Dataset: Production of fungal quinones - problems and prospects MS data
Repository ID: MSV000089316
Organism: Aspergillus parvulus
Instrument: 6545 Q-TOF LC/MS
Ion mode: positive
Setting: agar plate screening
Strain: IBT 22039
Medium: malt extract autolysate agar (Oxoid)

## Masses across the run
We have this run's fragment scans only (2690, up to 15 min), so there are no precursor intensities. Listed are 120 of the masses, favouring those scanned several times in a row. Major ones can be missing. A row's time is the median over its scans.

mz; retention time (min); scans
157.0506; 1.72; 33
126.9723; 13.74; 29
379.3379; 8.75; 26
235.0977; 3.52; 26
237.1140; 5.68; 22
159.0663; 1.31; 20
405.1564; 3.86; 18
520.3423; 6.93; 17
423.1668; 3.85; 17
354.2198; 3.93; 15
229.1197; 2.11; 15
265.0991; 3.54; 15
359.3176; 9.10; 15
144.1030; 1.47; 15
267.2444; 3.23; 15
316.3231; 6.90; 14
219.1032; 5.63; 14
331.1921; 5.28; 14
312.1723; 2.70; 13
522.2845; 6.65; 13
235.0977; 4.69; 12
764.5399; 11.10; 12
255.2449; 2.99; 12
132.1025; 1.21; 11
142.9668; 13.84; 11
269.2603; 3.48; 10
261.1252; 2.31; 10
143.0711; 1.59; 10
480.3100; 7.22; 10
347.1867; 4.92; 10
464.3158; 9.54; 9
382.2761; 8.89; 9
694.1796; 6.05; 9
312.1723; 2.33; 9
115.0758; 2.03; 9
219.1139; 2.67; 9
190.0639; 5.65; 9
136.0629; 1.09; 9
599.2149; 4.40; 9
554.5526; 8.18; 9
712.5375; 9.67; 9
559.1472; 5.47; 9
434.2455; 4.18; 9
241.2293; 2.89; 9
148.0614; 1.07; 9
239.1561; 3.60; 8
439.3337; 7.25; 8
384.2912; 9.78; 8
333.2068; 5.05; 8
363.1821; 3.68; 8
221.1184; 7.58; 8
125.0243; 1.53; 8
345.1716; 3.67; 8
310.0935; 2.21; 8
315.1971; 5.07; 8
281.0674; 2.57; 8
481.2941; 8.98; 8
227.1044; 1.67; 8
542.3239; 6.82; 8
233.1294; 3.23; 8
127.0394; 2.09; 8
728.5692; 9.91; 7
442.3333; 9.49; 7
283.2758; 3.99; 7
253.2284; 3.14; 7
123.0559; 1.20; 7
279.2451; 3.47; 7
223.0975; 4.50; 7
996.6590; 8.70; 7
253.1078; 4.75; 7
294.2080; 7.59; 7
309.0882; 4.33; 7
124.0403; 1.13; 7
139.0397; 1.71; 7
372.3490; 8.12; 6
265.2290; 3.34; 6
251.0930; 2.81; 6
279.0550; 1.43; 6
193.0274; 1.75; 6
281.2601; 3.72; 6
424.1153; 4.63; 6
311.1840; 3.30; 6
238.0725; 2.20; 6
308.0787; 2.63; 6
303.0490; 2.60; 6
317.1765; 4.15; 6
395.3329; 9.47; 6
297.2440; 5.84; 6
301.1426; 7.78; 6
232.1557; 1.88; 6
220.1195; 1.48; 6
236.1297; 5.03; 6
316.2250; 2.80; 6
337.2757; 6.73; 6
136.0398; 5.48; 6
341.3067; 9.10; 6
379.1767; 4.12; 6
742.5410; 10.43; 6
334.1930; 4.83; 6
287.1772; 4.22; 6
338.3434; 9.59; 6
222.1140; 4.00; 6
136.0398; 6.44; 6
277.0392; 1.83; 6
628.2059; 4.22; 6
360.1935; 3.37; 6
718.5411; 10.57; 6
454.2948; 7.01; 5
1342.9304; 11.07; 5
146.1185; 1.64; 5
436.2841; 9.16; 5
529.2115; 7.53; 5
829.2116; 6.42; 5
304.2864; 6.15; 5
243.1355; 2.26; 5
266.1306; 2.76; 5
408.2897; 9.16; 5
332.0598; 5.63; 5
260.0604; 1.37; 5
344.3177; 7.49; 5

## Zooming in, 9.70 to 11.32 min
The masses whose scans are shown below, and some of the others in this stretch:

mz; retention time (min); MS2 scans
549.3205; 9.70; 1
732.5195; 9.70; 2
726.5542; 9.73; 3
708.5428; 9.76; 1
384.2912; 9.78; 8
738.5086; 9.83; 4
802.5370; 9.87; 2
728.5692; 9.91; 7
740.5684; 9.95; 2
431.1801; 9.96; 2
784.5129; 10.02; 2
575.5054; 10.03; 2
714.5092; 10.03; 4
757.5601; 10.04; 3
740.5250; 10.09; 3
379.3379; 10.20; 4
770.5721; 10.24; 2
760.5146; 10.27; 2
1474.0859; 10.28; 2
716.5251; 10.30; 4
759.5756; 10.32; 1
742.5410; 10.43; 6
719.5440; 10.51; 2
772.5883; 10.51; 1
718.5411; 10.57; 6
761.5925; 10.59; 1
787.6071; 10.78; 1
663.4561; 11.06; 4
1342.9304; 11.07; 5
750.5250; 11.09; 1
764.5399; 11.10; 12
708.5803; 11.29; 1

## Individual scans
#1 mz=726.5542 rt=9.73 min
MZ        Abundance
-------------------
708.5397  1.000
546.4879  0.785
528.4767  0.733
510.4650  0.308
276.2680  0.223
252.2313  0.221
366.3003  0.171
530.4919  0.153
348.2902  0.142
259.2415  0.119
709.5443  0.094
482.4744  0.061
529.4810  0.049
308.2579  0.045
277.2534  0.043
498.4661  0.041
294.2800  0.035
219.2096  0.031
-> Likely the lipid HexCer 35:3;O3 (C41H75NO9, [M+H]+).
Assigned peaks: 708.5397: C41H74NO8+ (H2O lost); 546.4879: C35H64NO3+; 530.4919: C35H64NO2+; 528.4767: C35H62NO2+; 498.4661: C34H60NO+; 366.3003: C22H40NO3+; 308.2579: C19H34NO2+; 276.2680: C19H34N+; 259.2415: C19H31+; 252.2313: C16H30NO+

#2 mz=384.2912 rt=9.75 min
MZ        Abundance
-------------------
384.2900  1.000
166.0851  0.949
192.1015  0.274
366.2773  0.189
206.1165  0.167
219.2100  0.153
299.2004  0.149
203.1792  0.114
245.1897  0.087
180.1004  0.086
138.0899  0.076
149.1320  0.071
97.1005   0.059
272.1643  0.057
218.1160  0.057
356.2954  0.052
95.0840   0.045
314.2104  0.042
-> Composition C25H38NO2+; not identified further.
Assigned peaks: 384.2900: C25H38NO2+ precursor; 366.2773: C25H36NO+ (H2O lost); 314.2104: C20H28NO2+ (C5H10 lost); 299.2004: C20H27O2+ (C5H11N lost); 272.1643: C17H22NO2+; 245.1897: C17H25O+; 219.2100: C16H27+; 218.1160: C13H16NO2+; 206.1165: C12H16NO2+; 203.1792: C15H23+; 192.1015: C11H14NO2+; 180.1004: C10H14NO2+; 166.0851: C9H12NO2+; 149.1320: C11H17+; 138.0899: C8H12NO+; 97.1005: C7H13+; 95.0840: C7H11+

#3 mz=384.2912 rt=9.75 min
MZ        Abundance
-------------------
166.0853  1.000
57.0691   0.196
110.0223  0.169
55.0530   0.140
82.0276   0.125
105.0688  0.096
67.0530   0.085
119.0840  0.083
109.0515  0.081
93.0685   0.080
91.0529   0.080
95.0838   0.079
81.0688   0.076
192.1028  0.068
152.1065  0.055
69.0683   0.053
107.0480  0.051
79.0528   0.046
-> Ion C25H38NO2+, likely [M+H]+ of C25H37NO2; structure open.
Assigned peaks: 166.0853: C9H12NO2+; 152.1065: C9H14NO+; 119.0840: C9H11+; 110.0223: C5H4NO2+; 107.0480: C7H7O+; 105.0688: C8H9+; 93.0685: C7H9+; 91.0529: C7H7+; 82.0276: C4H4NO+; 81.0688: C6H9+; 79.0528: C6H7+; 67.0530: C5H7+; 57.0691: C4H9+; 55.0530: C4H7+

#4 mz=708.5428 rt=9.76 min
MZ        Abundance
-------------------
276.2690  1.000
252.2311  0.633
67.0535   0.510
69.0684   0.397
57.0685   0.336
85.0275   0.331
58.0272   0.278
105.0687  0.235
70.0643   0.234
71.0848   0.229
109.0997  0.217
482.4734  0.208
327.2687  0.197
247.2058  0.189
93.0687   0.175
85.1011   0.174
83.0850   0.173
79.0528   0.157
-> Best ion formula, uncertain: C41H74NO8+. A better scan would help confirm this.
Assigned peaks: 252.2311: C16H30NO+; 109.0997: C8H13+; 105.0687: C8H9+; 93.0687: C7H9+; 85.1011: C6H13+; 85.0275: C4H5O2+; 83.0850: C6H11+; 79.0528: C6H7+; 71.0848: C5H11+; 70.0643: C4H8N+; 69.0684: C5H9+; 67.0535: C5H7+; 57.0685: C4H9+

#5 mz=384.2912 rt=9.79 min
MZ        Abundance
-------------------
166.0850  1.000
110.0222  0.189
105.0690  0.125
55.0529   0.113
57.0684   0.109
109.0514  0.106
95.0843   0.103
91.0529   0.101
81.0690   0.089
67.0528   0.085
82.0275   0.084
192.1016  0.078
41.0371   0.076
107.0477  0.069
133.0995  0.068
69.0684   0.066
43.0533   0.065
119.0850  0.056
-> Ion C25H38NO2+, likely [M+H]+ of C25H37NO2; structure open.
Assigned peaks: 192.1016: C11H14NO2+; 166.0850: C9H12NO2+; 133.0995: C10H13+; 119.0850: C9H11+; 110.0222: C5H4NO2+; 109.0514: C6H7NO+•; 107.0477: C7H7O+; 105.0690: C8H9+; 95.0843: C7H11+; 91.0529: C7H7+; 82.0275: C4H4NO+; 81.0690: C6H9+; 69.0684: C5H9+; 67.0528: C5H7+; 55.0529: C4H7+; 43.0533: C3H7+

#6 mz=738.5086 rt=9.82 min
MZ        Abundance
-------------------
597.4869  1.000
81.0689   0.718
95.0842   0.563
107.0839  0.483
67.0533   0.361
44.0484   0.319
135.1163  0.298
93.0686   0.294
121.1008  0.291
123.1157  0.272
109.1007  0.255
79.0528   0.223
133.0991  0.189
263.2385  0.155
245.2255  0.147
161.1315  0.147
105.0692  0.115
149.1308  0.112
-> Level 3: PE 36:5 | C41H72NO8P | [M+H]+. Only the total of carbons and double bonds is known.
Assigned peaks: 597.4869: C39H65O4+; 245.2255: C18H29+; 161.1315: C12H17+; 149.1308: C11H17+; 135.1163: C10H15+; 123.1157: C9H15+; 121.1008: C9H13+; 109.1007: C8H13+; 107.0839: C8H11+; 105.0692: C8H9+; 95.0842: C7H11+; 93.0686: C7H9+; 81.0689: C6H9+; 79.0528: C6H7+; 67.0533: C5H7+; 44.0484: C2H6N+

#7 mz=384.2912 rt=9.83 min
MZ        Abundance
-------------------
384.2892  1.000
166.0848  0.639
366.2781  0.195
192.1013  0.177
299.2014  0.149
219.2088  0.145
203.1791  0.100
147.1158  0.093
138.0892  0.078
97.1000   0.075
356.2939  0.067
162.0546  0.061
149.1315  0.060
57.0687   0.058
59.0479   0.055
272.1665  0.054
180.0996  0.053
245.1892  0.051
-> Composition C25H38NO2+; not identified further.
Assigned peaks: 384.2892: C25H38NO2+ precursor; 366.2781: C25H36NO+ (H2O lost); 356.2939: C24H38NO+ (CO lost); 245.1892: C17H25O+; 219.2088: C16H27+; 203.1791: C15H23+; 192.1013: C11H14NO2+; 180.0996: C10H14NO2+; 166.0848: C9H12NO2+; 162.0546: C9H8NO2+; 149.1315: C11H17+; 147.1158: C11H15+; 97.1000: C7H13+; 59.0479: C3H7O+; 57.0687: C4H9+

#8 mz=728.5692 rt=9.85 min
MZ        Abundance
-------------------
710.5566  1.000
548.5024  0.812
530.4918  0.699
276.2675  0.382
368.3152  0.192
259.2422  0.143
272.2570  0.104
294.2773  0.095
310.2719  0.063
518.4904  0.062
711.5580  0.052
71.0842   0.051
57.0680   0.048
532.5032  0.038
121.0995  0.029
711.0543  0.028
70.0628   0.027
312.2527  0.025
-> Ion C41H78NO9+, likely [M+H]+ of C41H77NO9; structure open.
Assigned peaks: 710.5566: C41H76NO8+ (H2O lost); 548.5024: C35H66NO3+; 530.4918: C35H64NO2+; 518.4904: C34H64NO2+; 368.3152: C22H42NO3+; 310.2719: C19H36NO2+; 294.2773: C19H36NO+; 276.2675: C19H34N+; 272.2570: C16H34NO2+; 71.0842: C5H11+

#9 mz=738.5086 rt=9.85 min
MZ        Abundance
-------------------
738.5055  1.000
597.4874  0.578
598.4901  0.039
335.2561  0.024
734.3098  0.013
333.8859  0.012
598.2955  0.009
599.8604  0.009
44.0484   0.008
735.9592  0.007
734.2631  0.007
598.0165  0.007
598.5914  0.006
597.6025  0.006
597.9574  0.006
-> [M+H]+ of PE 36:5, C41H72NO8P (rule-based lipid annotation).
Assigned peaks: 738.5055: C41H73NO8P+ precursor; 597.4874: C39H65O4+; 335.2561: C21H35O3+

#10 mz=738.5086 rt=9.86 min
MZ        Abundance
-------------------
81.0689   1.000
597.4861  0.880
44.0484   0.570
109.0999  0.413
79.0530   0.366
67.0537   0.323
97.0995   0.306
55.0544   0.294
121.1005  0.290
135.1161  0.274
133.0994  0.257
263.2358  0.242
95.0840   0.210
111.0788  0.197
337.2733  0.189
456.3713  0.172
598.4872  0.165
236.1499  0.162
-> [M+H]+ of PE 36:5, C41H72NO8P (rule-based lipid annotation).
Assigned peaks: 597.4861: C39H65O4+; 337.2733: C21H37O3+; 263.2358: C18H31O+; 135.1161: C10H15+; 133.0994: C10H13+; 121.1005: C9H13+; 111.0788: C7H11O+; 109.0999: C8H13+; 97.0995: C7H13+; 95.0840: C7H11+; 81.0689: C6H9+; 79.0530: C6H7+; 67.0537: C5H7+; 55.0544: C4H7+; 44.0484: C2H6N+

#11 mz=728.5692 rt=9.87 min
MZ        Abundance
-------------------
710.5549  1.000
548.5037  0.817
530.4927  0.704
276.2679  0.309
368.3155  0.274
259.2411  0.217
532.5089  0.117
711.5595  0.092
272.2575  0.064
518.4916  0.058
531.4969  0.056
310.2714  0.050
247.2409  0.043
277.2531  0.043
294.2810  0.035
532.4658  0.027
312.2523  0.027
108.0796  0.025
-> Ion C41H78NO9+, likely [M+H]+ of C41H77NO9; structure open. Class: Sphingolipids.
Assigned peaks: 710.5549: C41H76NO8+ (H2O lost); 548.5037: C35H66NO3+; 532.5089: C35H66NO2+; 530.4927: C35H64NO2+; 518.4916: C34H64NO2+; 368.3155: C22H42NO3+; 310.2714: C19H36NO2+; 276.2679: C19H34N+; 272.2575: C16H34NO2+; 259.2411: C19H31+; 247.2409: C18H31+

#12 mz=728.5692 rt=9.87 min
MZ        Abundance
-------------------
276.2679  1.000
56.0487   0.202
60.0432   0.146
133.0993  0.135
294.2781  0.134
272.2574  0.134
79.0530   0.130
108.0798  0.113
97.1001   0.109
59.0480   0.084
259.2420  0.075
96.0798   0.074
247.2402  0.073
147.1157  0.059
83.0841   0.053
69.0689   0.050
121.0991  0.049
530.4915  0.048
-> [M+H]+ of HexCer 35:2;O3, C41H77NO9.
Assigned peaks: 530.4915: C35H64NO2+; 294.2781: C19H36NO+; 276.2679: C19H34N+; 272.2574: C16H34NO2+; 259.2420: C19H31+; 247.2402: C18H31+; 147.1157: C11H15+; 133.0993: C10H13+; 108.0798: C7H10N+; 97.1001: C7H13+; 96.0798: C6H10N+; 83.0841: C6H11+; 79.0530: C6H7+; 69.0689: C5H9+; 60.0432: C2H6NO+; 59.0480: C3H7O+; 56.0487: C3H6N+

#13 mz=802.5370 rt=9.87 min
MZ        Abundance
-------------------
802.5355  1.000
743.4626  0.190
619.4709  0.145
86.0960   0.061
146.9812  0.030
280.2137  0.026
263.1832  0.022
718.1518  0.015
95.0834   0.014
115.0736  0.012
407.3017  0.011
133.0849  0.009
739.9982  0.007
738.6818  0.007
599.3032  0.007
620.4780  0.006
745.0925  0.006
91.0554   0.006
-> Best ion formula, uncertain: C44H78NNaO8P+. Class: Glycerophospholipids.
Assigned peaks: 802.5355: C44H78NNaO8P+ precursor; 619.4709: C41H63O4+; 263.1832: C13H27O5+; 146.9812: C2H5NaO4P+; 115.0736: C6H11O2+; 86.0960: C5H12N+

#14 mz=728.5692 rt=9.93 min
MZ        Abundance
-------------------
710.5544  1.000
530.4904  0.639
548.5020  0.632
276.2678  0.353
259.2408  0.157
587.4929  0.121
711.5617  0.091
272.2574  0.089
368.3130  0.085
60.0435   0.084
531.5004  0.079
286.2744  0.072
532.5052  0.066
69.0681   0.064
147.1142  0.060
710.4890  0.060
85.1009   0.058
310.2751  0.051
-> Ion C41H78NO9+, likely [M+H]+ of C41H77NO9; structure open.
Assigned peaks: 710.5544: C41H76NO8+ (H2O lost); 548.5020: C35H66NO3+; 532.5052: C35H66NO2+; 530.4904: C35H64NO2+; 368.3130: C22H42NO3+; 276.2678: C19H34N+; 272.2574: C16H34NO2+; 259.2408: C19H31+; 85.1009: C6H13+; 60.0435: C2H6NO+

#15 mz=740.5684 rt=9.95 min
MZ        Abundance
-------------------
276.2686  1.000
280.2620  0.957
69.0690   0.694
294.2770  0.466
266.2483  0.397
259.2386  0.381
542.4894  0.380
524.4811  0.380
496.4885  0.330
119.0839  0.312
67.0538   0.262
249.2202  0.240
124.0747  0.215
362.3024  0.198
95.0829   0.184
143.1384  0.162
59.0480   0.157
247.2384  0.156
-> Likely the lipid HexCer 36:3;O3 (C42H77NO9, [M+H]+). A better scan would help confirm this.
Assigned peaks: 542.4894: C36H64NO2+; 362.3024: C23H40NO2+; 294.2770: C19H36NO+; 280.2620: C18H34NO+; 276.2686: C19H34N+; 259.2386: C19H31+; 249.2202: C17H29O+; 124.0747: C7H10NO+; 119.0839: C9H11+; 69.0690: C5H9+; 67.0538: C5H7+; 59.0480: C3H7O+

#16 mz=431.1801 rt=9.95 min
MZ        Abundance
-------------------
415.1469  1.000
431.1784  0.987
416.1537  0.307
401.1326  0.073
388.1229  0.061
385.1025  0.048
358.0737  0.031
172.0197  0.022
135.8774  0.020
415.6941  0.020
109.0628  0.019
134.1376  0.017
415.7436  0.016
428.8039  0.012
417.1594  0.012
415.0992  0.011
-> [M+H]+ of C26H26N2O2S; best candidate, uncertain: CC(C)(C)c1ccc2oc(-c3ccc(-c4nc5cc(C(C)(C)C)ccc5o4)s3)nc2c1. Class: Benzoxazoles.
Assigned peaks: 431.1784: C26H27N2O2S+ precursor; 416.1537: C25H24N2O2S+•; 415.1469: C25H23N2O2S+ (CH4 lost)
Chance of each structure for C26H26N2O2S [M+H]+: CC(C)(C)c1ccc2oc(-c3ccc(-c4nc5cc(C(C)(C)C)ccc5o4)s3)nc2c1: 0.58; CC1(C)CCN2CCC(C)(C)c3c2c1cc1cc(-c2nc4ccccc4s2)c(=O)oc31: 0.05; none of these: 0.37

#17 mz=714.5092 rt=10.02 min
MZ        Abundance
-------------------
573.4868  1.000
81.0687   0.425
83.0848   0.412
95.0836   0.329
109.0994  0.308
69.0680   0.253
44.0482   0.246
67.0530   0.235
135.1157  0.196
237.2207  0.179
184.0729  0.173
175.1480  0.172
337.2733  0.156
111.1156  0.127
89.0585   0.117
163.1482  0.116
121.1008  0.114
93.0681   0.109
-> Composition C39H73NO8P+; not identified further. Class: Glycerophospholipids.
Assigned peaks: 573.4868: C37H65O4+; 337.2733: C21H37O3+; 237.2207: C16H29O+; 184.0729: C5H15NO4P+; 175.1480: C13H19+; 135.1157: C10H15+; 121.1008: C9H13+; 111.1156: C8H15+; 109.0994: C8H13+; 83.0848: C6H11+; 81.0687: C6H9+; 67.0530: C5H7+; 44.0482: C2H6N+

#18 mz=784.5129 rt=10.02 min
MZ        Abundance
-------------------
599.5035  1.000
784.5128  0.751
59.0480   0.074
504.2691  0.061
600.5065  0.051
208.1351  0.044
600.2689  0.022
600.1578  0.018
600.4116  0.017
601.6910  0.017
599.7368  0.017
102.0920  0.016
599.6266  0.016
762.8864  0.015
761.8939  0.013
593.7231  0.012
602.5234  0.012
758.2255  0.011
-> phosphatidylserine; PS 36:4; C42H74NO10P; [M+H]+. Sum composition; the individual chains are not resolved.
Assigned peaks: 784.5128: C42H75NO10P+ precursor; 504.2691: C24H43NO8P+; 59.0480: C3H7O+

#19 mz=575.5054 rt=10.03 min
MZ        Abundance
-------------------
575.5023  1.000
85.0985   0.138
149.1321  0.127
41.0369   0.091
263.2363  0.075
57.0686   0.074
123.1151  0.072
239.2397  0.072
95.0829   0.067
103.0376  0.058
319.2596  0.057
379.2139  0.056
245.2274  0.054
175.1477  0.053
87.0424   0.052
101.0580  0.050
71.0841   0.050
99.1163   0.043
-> Best ion formula, uncertain: C37H67O4+. Class: Glycerolipids.
Assigned peaks: 575.5023: C37H67O4+ precursor; 319.2596: C21H35O2+; 263.2363: C18H31O+; 175.1477: C13H19+; 149.1321: C11H17+; 123.1151: C9H15+; 103.0376: C4H7O3+; 101.0580: C5H9O2+; 99.1163: C7H15+; 71.0841: C5H11+; 57.0686: C4H9+

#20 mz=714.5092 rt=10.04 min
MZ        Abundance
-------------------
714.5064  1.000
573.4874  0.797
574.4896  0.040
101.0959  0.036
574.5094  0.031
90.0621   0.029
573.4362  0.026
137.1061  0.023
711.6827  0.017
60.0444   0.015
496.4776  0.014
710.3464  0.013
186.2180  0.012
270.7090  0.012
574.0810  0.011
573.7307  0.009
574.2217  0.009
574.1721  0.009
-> [M+H]+ of PE 34:3, C39H72NO8P (rule-based lipid annotation). Only the total of carbons and double bonds is known.
Assigned peaks: 714.5064: C39H73NO8P+ precursor; 573.4874: C37H65O4+; 101.0959: C6H13O+

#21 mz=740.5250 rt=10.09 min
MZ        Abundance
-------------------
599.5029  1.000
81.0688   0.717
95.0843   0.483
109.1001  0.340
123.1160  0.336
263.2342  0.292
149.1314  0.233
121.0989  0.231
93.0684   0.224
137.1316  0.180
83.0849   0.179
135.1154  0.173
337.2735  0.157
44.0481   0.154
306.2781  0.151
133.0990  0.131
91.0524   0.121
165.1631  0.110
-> Level 3: PE 36:4 | C41H74NO8P | [M+H]+. Only the total of carbons and double bonds is known.
Assigned peaks: 599.5029: C39H67O4+; 306.2781: C20H36NO+; 263.2342: C18H31O+; 165.1631: C12H21+; 149.1314: C11H17+; 137.1316: C10H17+; 135.1154: C10H15+; 123.1160: C9H15+; 109.1001: C8H13+; 95.0843: C7H11+; 93.0684: C7H9+; 83.0849: C6H11+; 81.0688: C6H9+; 44.0481: C2H6N+

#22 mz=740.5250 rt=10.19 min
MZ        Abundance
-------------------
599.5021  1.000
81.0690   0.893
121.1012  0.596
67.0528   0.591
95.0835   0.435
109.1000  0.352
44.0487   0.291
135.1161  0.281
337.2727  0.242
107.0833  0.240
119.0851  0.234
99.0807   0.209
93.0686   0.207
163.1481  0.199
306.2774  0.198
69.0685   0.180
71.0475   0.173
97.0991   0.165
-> Level 3: PE 36:4 | C41H74NO8P | [M+H]+.
Assigned peaks: 599.5021: C39H67O4+; 337.2727: C21H37O3+; 306.2774: C20H36NO+; 163.1481: C12H19+; 135.1161: C10H15+; 121.1012: C9H13+; 119.0851: C9H11+; 109.1000: C8H13+; 99.0807: C6H11O+; 93.0686: C7H9+; 81.0690: C6H9+; 69.0685: C5H9+; 67.0528: C5H7+; 44.0487: C2H6N+

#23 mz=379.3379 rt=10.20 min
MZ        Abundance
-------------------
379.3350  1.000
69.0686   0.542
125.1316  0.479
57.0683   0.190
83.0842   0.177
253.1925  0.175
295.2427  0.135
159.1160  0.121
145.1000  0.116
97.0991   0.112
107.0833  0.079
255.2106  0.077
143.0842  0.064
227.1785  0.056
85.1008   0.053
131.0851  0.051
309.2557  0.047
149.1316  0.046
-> Composition C28H43+; not identified further.
Assigned peaks: 379.3350: C28H43+ precursor; 309.2557: C23H33+ (C5H10 lost); 255.2106: C19H27+; 253.1925: C19H25+; 227.1785: C17H23+; 159.1160: C12H15+; 149.1316: C11H17+; 145.1000: C11H13+; 143.0842: C11H11+; 131.0851: C10H11+; 125.1316: C9H17+; 85.1008: C6H13+; 83.0842: C6H11+; 69.0686: C5H9+
Chance of each structure: Ergosterol, CC(C)C(C)C=CC(C)C1CCC2C3=CC=C4CC(O)CCC4(C)C3CCC21C as [M+H-H2O]+: 0.26; CC(C)C(C)C=CC(C)C1CCC2C3C(O)C=C4CC(O)CCC4(C)C3CCC12C as [M+H-2H2O]+: 0.08; CC1=C(C=CC2=CCCC3(C)C2CCC3C(C)C=CC(C)C(C)C)CC(O)CC1 as [M+H-H2O]+: 0.04; ergosta-7,22-diene-3beta,6beta-diol, CC(C)C(C)C=CC(C)C1CCC2C3=CC(O)C4CC(O)CCC4(C)C3CCC21C as [M+H-2H2O]+: 0.03; none of these: 0.59

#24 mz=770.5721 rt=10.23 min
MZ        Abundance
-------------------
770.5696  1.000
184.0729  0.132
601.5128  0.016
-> Ion C43H81NO8P+, likely [M+H]+ of C43H80NO8P; structure open. Class: Glycerophospholipids. A better scan would help confirm this.
Assigned peaks: 770.5696: C43H81NO8P+ precursor; 601.5128: C39H69O4+; 184.0729: C5H15NO4P+

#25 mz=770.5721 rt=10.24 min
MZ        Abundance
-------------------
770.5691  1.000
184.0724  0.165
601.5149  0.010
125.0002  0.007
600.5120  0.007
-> Ion C43H81NO8P+, likely [M+H]+ of C43H80NO8P; structure open. Class: Glycerophospholipids.
Assigned peaks: 770.5691: C43H81NO8P+ precursor; 601.5149: C39H69O4+; 184.0724: C5H15NO4P+

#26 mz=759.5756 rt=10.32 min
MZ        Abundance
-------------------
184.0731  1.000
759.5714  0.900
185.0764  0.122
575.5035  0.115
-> Likely the lipid PC 34:2 (C42H80NO8P, [M+H]+). What was isolated is the M+1 isotope of that ion.

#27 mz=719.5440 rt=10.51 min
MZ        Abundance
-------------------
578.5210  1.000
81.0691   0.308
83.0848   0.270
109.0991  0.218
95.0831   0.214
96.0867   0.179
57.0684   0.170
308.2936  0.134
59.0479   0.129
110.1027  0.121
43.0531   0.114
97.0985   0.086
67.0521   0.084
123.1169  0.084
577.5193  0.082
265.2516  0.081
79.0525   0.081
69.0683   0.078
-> Likely the lipid PE 34:1 (C39H76NO8P, [M+H]+). What was isolated is the M+1 isotope of that ion.

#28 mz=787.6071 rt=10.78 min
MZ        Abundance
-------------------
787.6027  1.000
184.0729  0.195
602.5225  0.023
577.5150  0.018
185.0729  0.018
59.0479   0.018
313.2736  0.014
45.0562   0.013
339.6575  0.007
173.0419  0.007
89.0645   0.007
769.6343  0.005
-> Best ion formula, uncertain: C44H85NO8P+. What was isolated is the M+1 isotope of that ion.

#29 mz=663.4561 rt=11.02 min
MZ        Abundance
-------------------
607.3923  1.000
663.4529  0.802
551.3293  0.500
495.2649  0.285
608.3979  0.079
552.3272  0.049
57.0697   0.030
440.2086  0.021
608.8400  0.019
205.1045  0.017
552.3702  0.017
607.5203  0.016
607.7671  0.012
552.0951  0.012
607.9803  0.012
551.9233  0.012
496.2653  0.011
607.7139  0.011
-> Composition C42H64O4P+; not identified further. A better scan would help confirm this.

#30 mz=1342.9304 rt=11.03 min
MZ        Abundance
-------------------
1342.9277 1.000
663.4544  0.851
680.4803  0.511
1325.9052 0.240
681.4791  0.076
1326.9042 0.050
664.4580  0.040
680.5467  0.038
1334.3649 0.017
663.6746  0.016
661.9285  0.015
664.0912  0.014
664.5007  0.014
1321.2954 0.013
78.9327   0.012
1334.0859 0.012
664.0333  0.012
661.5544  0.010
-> Composition C84H130NO8P2+; not identified further. This ion alone may not settle the call. Some main peaks are unassigned, so the spectrum may be mixed.

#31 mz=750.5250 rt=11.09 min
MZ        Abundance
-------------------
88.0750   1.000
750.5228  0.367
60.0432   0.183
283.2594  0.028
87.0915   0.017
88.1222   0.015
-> Fragments with one fitting formula: 88.0750 C4H10NO+, 60.0432 C2H6NO+.

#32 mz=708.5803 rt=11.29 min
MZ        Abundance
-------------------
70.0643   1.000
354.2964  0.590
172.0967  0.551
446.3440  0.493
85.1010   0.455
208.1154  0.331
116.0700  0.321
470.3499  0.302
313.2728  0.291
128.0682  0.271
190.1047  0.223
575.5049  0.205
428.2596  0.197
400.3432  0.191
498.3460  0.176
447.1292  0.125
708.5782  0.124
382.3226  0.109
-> Fragments with one fitting formula: 116.0700 C5H10NO2+, 85.1010 C6H13+, 70.0643 C4H8N+.

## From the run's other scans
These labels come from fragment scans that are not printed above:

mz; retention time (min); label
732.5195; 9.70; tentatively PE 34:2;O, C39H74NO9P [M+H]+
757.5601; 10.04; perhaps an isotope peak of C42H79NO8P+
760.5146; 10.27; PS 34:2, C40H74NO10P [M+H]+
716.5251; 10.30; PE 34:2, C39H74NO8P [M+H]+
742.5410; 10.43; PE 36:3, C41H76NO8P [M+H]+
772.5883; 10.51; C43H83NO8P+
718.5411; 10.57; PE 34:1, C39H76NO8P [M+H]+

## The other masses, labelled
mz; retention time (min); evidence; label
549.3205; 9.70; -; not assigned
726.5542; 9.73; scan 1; likely HexCer 35:3;O3, C41H75NO9 [M+H]+
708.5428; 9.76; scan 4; tentatively C41H74NO8+
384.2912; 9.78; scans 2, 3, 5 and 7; probably C25H37NO2 [M+H]+
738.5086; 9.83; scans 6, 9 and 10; PE 36:5, C41H72NO8P [M+H]+
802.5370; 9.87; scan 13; tentatively C44H78NNaO8P+
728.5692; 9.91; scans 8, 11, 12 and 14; HexCer 35:2;O3, C41H77NO9 [M+H]+
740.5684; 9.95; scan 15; likely HexCer 36:3;O3, C42H77NO9 [M+H]+
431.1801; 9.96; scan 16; tentatively CC(C)(C)c1ccc2oc(-c3ccc(-c4nc5cc(C(C)(C)C)ccc5o4)s3)nc2c1, C26H26N2O2S [M+H]+, usually a lab contaminant
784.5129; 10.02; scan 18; PS 36:4, C42H74NO10P [M+H]+
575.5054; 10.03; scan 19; tentatively C37H67O4+
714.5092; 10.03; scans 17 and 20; PE 34:3, C39H72NO8P [M+H]+
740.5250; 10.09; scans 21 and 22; PE 36:4, C41H74NO8P [M+H]+
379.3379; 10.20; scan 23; C28H43+
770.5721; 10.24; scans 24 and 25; probably C43H80NO8P [M+H]+
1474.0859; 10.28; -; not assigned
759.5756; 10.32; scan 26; perhaps an isotope peak of C42H81NO8P+
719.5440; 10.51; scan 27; perhaps an isotope peak of C39H77NO8P+
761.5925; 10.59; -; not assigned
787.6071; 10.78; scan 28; perhaps an isotope peak of C44H85NO8P+
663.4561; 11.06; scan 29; probably C42H64O4P+
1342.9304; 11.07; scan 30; probably C84H130NO8P2+ (the spectrum may be mixed)
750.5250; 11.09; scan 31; not assigned
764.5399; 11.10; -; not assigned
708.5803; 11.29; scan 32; not assigned